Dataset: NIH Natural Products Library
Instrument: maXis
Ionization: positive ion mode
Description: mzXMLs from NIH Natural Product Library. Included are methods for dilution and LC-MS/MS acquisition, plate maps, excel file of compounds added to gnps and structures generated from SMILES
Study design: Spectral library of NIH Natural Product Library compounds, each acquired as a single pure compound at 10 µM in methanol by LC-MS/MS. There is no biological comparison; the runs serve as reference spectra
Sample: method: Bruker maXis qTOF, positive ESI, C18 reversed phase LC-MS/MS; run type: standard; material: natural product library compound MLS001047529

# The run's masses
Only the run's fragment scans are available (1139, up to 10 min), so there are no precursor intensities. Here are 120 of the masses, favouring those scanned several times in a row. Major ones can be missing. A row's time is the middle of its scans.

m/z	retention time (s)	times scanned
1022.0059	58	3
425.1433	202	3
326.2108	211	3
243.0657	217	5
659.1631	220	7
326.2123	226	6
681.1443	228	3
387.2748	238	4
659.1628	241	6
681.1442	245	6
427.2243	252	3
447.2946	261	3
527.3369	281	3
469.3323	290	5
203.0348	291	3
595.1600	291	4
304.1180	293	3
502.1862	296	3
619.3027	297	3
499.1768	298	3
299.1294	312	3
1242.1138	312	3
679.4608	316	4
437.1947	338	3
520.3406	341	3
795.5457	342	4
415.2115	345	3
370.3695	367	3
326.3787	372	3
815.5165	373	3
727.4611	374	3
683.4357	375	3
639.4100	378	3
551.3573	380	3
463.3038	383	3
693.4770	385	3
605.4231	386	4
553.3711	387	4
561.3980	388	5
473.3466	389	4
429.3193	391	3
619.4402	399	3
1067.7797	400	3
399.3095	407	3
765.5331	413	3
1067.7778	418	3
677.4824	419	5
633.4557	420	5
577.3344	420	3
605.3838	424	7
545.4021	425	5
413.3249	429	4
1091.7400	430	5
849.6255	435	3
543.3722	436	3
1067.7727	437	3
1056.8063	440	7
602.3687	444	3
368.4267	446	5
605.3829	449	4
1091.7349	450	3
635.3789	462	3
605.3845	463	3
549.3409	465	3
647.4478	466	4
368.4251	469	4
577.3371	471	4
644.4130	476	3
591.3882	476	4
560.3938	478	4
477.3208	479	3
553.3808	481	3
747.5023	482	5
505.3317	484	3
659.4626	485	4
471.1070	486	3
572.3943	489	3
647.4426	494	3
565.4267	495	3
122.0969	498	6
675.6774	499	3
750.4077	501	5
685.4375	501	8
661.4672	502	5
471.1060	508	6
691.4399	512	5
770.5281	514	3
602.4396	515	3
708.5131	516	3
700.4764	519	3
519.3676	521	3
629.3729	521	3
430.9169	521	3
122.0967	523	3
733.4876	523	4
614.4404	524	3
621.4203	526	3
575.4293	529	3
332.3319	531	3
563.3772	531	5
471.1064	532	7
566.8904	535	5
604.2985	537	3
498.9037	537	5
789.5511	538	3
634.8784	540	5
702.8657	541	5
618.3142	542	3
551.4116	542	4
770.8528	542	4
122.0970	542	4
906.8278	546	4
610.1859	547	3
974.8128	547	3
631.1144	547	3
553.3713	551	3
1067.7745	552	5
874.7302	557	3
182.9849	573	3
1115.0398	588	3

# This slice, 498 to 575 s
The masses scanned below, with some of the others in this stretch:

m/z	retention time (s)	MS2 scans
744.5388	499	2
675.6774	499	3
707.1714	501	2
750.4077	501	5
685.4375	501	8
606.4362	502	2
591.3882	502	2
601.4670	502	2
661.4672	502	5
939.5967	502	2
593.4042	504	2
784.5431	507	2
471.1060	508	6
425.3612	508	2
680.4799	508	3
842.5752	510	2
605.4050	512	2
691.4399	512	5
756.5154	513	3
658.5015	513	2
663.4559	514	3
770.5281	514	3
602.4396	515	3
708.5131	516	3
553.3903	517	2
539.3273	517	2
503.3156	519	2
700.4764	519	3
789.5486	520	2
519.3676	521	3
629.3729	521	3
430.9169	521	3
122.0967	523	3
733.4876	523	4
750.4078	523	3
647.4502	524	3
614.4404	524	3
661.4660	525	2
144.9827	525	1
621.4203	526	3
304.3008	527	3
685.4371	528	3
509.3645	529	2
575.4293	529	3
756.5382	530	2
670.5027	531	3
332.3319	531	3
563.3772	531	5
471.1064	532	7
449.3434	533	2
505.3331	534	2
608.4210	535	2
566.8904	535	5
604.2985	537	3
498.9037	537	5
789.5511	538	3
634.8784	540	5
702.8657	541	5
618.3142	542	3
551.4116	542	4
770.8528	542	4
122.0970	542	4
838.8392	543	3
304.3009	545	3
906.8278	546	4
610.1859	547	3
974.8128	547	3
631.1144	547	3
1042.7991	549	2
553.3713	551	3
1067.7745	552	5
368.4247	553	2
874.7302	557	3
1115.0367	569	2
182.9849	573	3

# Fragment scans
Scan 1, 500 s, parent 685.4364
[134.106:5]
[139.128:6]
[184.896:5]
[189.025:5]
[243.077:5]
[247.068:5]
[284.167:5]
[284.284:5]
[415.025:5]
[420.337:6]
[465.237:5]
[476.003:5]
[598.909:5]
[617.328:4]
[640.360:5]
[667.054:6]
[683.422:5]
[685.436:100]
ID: Ion formula probably C42H63NaO4P+. Another ion of the same compound would help confirm this.

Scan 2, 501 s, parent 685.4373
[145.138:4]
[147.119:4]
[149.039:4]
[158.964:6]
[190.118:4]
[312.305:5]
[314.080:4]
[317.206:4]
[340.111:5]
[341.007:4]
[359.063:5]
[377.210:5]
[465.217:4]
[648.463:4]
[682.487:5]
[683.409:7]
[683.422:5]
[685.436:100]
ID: Ion formula probably C42H63NaO4P+. Another ion of the same compound would help confirm this.

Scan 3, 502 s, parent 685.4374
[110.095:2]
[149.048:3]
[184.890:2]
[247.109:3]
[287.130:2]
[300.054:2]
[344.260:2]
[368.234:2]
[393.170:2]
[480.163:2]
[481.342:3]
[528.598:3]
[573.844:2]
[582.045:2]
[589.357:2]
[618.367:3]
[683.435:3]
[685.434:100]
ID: The ion is C42H63NaO4P+. Another ion of the same compound would help confirm this.

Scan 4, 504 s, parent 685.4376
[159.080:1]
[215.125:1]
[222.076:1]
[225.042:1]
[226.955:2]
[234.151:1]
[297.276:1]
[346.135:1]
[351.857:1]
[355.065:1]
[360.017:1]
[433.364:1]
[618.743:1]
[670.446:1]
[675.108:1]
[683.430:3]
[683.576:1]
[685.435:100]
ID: Ion formula probably C42H63NaO4P+. Another ion of the same compound would help confirm this.

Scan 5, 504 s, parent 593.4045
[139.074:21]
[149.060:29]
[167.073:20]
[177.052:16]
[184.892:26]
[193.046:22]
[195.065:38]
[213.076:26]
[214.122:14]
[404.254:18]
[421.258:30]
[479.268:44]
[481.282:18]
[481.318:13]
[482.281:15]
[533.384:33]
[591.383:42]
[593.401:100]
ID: Ion formula probably C32H58NaO8+. This scan alone may not settle the call. Estimated probability 0.74.
Candidates for C32H58O8 [M+Na]+, with the chance of each: tris(2-ethylhexyl) 2-acetyloxypropane-1,2,3-tricarboxylate, CCCCC(CC)COC(=O)CC(CC(=O)OCC(CC)CCCC)(OC(C)=O)C(=O)OCC(CC)CCCC, p=36% | CC(=O)OC(CC(=O)OCCCCCC(C)C)(CC(=O)OCCCCCC(C)C)C(=O)OCCCCCC(C)C, p=4% | not listed, p=60%
Peaks: 149.060 = C9H9O2+ | 177.052 = C8H10NaO3+ | 193.046 = C8H10NaO4+ | 421.258 = C22H38NaO6+ | 479.268 = C24H40NaO8+ | 481.282 = C24H42NaO8+ | 593.401 = precursor

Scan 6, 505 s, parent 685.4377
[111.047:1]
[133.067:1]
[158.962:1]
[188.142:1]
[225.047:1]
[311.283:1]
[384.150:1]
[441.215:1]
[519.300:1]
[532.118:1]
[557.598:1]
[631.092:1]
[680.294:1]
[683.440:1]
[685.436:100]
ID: The ion is C42H63NaO4P+. Another ion of the same compound would help confirm this.

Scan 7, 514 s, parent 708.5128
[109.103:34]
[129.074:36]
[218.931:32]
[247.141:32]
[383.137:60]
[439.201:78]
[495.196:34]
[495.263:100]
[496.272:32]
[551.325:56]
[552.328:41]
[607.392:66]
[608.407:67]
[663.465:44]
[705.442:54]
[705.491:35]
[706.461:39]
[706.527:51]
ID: Ranked ion formulas (unconfirmed): C37H75NO9P+, score 0.10.

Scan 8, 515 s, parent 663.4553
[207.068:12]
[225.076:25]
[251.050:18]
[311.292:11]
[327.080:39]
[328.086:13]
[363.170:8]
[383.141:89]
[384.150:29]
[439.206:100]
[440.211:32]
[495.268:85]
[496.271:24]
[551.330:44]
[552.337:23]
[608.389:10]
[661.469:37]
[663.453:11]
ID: [M+H]+ of C42H63O4P. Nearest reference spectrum Tris(2,4-di-tert-butylphenyl)phosphate, CC(C)(C)c1ccc(OP(=O)(Oc2ccc(C(C)(C)C)cc2C(C)(C)C)Oc2ccc(C(C)(C)C)cc2C(C)(C)C)c(C(C)(C)C)c1; the fit is partial, so an isomer is as likely. (Organic phosphoric acids and derivatives).
Peaks: 383.141 = C22H24O4P+ | 439.206 = C26H32O4P+ | 495.268 = C30H40O4P+ | 551.330 = C34H48O4P+ | 663.453 = precursor

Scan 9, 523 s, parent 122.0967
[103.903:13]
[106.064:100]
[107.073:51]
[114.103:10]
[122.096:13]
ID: Tentatively N,N-Dimethylaniline, CN(C)c1ccccc1 (C8H11N, [M+H]+). Estimated probability 0.66.
Candidates for C8H11N [M+H]+, with the chance of each: N,N-Dimethylaniline, CN(C)c1ccccc1, p=66% | 2,4,6-Trimethylpyridine, Cc1cc(C)nc(C)c1, p=6% | not listed, p=28%
Peaks: 106.064 = C7H8N+ (loss of CH4) | 122.096 = precursor

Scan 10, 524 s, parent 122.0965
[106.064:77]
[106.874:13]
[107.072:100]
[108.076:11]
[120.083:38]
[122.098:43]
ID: Tentatively N,N-Dimethylaniline, CN(C)c1ccccc1 (C8H11N, [M+H]+). Estimated probability 0.59. Class: Pyridines and derivatives.
Candidates for C8H11N [M+H]+, with the chance of each: N,N-Dimethylaniline, CN(C)c1ccccc1, p=59% | 2,4,6-Trimethylpyridine, Cc1cc(C)nc(C)c1, p=5% | not listed, p=36%
Peaks: 106.064 = C7H8N+ (loss of CH4) | 122.098 = precursor

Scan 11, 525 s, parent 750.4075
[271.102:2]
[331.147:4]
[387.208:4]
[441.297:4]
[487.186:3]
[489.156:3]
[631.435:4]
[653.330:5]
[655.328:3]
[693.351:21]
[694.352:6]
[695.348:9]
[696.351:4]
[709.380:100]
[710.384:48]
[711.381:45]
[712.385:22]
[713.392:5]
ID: Ranked ion formulas (unconfirmed): C39H60NO13+, score 0.13.

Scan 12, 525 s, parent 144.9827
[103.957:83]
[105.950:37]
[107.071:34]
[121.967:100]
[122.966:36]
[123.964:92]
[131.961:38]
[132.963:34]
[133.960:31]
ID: Reads as inorganic or metal-containing ion. Estimated probability 0.80.

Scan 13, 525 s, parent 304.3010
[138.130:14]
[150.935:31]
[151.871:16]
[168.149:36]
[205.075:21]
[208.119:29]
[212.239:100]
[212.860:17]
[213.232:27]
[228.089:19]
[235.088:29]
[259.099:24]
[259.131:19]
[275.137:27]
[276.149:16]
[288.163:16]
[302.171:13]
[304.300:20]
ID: [M]+ of C21H38N; a weak lead is Benzododecinium, CCCCCCCCCCCC[N+](C)(C)Cc1ccccc1 or something close to it. Much of the strong signal is not assigned to this ion.

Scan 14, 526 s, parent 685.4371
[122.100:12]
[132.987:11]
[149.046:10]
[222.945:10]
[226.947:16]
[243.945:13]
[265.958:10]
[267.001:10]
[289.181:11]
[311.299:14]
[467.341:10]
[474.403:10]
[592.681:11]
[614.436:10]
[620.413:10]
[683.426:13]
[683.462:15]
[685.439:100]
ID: The ion is C42H63NaO4P+. Another ion of the same compound would help confirm this.

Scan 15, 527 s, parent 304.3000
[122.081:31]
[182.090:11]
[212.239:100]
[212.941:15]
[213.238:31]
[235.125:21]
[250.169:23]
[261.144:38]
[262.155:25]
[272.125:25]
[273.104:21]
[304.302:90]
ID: Ion formula probably C21H38N+.

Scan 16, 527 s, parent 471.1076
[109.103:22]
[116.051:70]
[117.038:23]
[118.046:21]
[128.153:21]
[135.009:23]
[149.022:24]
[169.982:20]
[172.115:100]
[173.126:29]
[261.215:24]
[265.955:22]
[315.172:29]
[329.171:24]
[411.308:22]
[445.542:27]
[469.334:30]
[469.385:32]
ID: By mass alone: 109.103 C8H13+.

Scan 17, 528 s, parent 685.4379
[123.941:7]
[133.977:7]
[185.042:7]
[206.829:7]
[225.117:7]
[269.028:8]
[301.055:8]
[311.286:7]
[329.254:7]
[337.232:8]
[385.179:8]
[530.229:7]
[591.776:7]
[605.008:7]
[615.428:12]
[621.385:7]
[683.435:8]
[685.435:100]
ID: Ion formula probably C42H63NaO4P+. Another ion of the same compound would help confirm this.

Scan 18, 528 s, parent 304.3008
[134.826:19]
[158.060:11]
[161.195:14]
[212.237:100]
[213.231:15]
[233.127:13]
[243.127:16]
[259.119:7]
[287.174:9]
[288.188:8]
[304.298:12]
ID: Ion formula probably C21H38N+. Estimated probability 0.85. Class: Benzene and substituted derivatives.
Peaks: 212.237 = C14H30N+ (loss of C7H8) | 304.298 = precursor

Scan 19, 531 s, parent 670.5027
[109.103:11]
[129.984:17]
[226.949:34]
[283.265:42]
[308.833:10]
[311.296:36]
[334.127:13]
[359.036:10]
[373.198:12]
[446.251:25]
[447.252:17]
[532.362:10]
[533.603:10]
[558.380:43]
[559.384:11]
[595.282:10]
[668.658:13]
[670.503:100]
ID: Ranked ion formulas (unconfirmed): C34H73NO9P+, score 0.11.

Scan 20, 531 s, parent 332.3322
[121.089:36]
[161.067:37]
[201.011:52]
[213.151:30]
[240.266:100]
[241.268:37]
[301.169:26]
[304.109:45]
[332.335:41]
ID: Ion formula probably C23H42N+. Much of the strong signal is not assigned to this ion.

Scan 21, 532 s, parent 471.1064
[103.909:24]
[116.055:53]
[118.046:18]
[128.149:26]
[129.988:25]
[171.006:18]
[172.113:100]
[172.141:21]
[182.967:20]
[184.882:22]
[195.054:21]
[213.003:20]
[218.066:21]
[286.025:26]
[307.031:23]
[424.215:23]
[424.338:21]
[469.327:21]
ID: Ranked ion formulas (unconfirmed): C19H23N2O10S+, score 0.11.

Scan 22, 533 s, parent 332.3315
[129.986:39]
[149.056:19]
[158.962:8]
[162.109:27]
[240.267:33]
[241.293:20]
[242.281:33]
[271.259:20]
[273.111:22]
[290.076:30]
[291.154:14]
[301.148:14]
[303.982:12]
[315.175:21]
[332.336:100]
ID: Ion formula probably C23H42N+. This scan alone may not settle the call. Much of the strong signal is not assigned to this ion.

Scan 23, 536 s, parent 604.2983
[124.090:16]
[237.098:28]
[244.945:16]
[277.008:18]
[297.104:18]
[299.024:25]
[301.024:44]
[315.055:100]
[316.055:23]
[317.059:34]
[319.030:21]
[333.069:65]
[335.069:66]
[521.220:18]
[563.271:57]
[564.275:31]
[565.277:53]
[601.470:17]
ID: Ranked ion formulas (unconfirmed): C28H46NO13+, score 0.11.

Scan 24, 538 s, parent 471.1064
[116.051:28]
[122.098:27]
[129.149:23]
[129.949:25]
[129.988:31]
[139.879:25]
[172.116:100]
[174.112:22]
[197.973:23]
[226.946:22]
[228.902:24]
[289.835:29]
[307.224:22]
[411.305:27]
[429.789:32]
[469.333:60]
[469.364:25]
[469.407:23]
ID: By mass alone: 122.098 C8H12N+.

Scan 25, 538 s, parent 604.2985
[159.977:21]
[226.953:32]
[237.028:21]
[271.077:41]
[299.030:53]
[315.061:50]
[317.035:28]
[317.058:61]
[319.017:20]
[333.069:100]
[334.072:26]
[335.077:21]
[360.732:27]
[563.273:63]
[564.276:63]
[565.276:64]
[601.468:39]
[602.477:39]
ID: Ranked ion formulas (unconfirmed): C28H46NO13+, score 0.12.

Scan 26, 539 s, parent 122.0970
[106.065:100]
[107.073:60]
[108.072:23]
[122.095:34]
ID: Tentatively N,N-Dimethylaniline, CN(C)c1ccccc1 (C8H11N, [M+H]+). Estimated probability 0.66.
Candidates for C8H11N [M+H]+, with the chance of each: N,N-Dimethylaniline, CN(C)c1ccccc1, p=66% | not listed, p=34%
Peaks: 106.065 = C7H8N+ (loss of CH4) | 122.095 = precursor

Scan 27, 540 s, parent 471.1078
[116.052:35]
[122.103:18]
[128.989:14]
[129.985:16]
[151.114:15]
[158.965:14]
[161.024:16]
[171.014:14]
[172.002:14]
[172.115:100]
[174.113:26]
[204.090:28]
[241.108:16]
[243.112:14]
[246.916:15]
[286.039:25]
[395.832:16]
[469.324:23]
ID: Not annotated.

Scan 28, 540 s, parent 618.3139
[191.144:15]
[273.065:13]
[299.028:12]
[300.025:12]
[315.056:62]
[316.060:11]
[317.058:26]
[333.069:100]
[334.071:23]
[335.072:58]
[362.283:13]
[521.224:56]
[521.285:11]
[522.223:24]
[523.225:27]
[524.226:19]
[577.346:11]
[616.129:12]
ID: Ranked ion formulas (unconfirmed): C29H48NO13+, score 0.11.

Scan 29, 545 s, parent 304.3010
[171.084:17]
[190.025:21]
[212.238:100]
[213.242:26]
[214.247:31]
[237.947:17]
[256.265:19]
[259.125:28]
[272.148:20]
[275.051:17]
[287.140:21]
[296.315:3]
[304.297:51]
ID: [M]+ of C21H38N; a weak lead is Benzododecinium, CCCCCCCCCCCC[N+](C)(C)Cc1ccccc1 or something close to it. Much of the strong signal is not assigned to this ion.

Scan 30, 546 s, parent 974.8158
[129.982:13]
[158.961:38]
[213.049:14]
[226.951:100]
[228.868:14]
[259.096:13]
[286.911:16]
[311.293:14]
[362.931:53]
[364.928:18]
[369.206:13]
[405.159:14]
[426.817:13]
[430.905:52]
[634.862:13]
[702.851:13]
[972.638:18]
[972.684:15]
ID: Ion formula probably C63H108NO6+. Much of the strong signal is not assigned to this ion.

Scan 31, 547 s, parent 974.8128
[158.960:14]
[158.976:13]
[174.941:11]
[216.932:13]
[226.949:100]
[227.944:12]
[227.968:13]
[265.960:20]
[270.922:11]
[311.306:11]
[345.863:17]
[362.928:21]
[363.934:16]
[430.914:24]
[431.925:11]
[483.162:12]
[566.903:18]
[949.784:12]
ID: Ion formula probably C63H108NO6+. Much of the strong signal is not assigned to this ion.

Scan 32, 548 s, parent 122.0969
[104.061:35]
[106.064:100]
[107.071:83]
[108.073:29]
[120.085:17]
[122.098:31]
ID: Tentatively N,N-Dimethylaniline, CN(C)c1ccccc1 (C8H11N, [M+H]+). This scan alone may not settle the call. Estimated probability 0.62.
Candidates for C8H11N [M+H]+, with the chance of each: N,N-Dimethylaniline, CN(C)c1ccccc1, p=62% | not listed, p=38%
Peaks: 106.064 = C7H8N+ (loss of CH4) | 122.098 = precursor

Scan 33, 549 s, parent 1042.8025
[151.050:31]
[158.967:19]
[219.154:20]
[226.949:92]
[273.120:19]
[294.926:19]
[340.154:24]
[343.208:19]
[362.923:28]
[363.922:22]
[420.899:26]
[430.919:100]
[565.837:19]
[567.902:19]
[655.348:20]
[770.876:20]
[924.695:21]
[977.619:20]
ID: Ion formula probably C64H109NNaO8+. Another ion of the same compound would help confirm this. Much of the strong signal is not assigned to this ion.

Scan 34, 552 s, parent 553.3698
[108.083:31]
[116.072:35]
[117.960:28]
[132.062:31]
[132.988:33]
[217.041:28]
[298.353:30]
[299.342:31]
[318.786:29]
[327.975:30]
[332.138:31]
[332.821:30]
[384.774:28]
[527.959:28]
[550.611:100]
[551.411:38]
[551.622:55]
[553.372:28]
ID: By mass alone: 116.072 C5H10NO2+, 108.083 C7H10N+.

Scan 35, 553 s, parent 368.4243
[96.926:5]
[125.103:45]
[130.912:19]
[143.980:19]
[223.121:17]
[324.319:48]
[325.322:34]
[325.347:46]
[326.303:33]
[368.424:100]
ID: Ion formula probably C25H54N+. Much of the strong signal is not assigned to this ion.

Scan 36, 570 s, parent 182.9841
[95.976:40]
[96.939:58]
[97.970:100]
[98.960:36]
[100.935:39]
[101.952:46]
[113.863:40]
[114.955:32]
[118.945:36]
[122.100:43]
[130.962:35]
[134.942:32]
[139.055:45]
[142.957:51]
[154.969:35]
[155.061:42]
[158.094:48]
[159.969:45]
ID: Reads as inorganic or metal-containing ion. This scan alone may not settle the call. Estimated probability 0.78.

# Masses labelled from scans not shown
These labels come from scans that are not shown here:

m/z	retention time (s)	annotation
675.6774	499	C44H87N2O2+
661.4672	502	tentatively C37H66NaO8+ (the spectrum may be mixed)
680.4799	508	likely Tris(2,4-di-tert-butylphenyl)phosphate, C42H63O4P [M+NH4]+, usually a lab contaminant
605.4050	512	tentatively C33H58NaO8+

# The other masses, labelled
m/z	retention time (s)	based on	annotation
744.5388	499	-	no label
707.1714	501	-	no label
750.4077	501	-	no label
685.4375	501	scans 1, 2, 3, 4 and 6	tentatively C42H63NaO4P+
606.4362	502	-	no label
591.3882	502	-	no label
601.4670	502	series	likely an ethoxylated polymer, in a series 44.026 Da apart in neutral mass
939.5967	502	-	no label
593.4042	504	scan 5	tentatively C32H58NaO8+
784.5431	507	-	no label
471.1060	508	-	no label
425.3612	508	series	likely an ethoxylated polymer, in a series 44.026 Da apart in neutral mass
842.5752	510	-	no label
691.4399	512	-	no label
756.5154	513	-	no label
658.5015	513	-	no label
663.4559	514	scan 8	tentatively Tris(2,4-di-tert-butylphenyl)phosphate or an isomer, C42H63O4P [M+H]+, usually a lab contaminant
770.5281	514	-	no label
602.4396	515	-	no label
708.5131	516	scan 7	no label
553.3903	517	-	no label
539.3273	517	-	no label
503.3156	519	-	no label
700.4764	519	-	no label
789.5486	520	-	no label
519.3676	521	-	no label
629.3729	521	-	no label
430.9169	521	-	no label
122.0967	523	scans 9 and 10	tentatively N,N-Dimethylaniline, C8H11N [M+H]+, usually a lab contaminant
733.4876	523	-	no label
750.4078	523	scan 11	no label
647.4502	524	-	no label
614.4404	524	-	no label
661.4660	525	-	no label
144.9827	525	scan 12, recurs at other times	probably an inorganic or metal-containing ion (perhaps background, or a peak's tail)
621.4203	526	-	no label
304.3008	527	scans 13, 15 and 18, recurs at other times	tentatively Benzododecinium or an isomer, C21H38N [M]+ (the spectrum may be mixed), usually a lab contaminant (perhaps background, or a peak's tail)
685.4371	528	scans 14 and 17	probably C42H63NaO4P+
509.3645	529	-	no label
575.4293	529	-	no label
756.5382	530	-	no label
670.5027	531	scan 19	no label
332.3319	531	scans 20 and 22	tentatively C23H42N+ (the spectrum may be mixed)
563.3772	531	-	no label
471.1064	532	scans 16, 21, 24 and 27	no label
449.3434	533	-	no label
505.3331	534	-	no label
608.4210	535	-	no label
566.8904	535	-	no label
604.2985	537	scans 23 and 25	no label
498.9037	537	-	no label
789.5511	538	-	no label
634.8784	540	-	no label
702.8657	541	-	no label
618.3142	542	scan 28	no label
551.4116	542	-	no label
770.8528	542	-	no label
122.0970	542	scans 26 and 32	tentatively N,N-Dimethylaniline, C8H11N [M+H]+, usually a lab contaminant
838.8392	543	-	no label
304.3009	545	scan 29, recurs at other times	tentatively Benzododecinium or an isomer, C21H38N [M]+ (the spectrum may be mixed), usually a lab contaminant (perhaps background, or a peak's tail)
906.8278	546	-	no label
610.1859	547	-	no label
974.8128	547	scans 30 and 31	tentatively C63H108NO6+ (the spectrum may be mixed)
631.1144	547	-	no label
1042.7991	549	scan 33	tentatively C64H109NNaO8+ (the spectrum may be mixed)
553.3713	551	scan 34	no label
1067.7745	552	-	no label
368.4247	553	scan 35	tentatively C25H54N+ (the spectrum may be mixed)
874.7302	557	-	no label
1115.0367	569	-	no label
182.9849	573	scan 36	probably an inorganic or metal-containing ion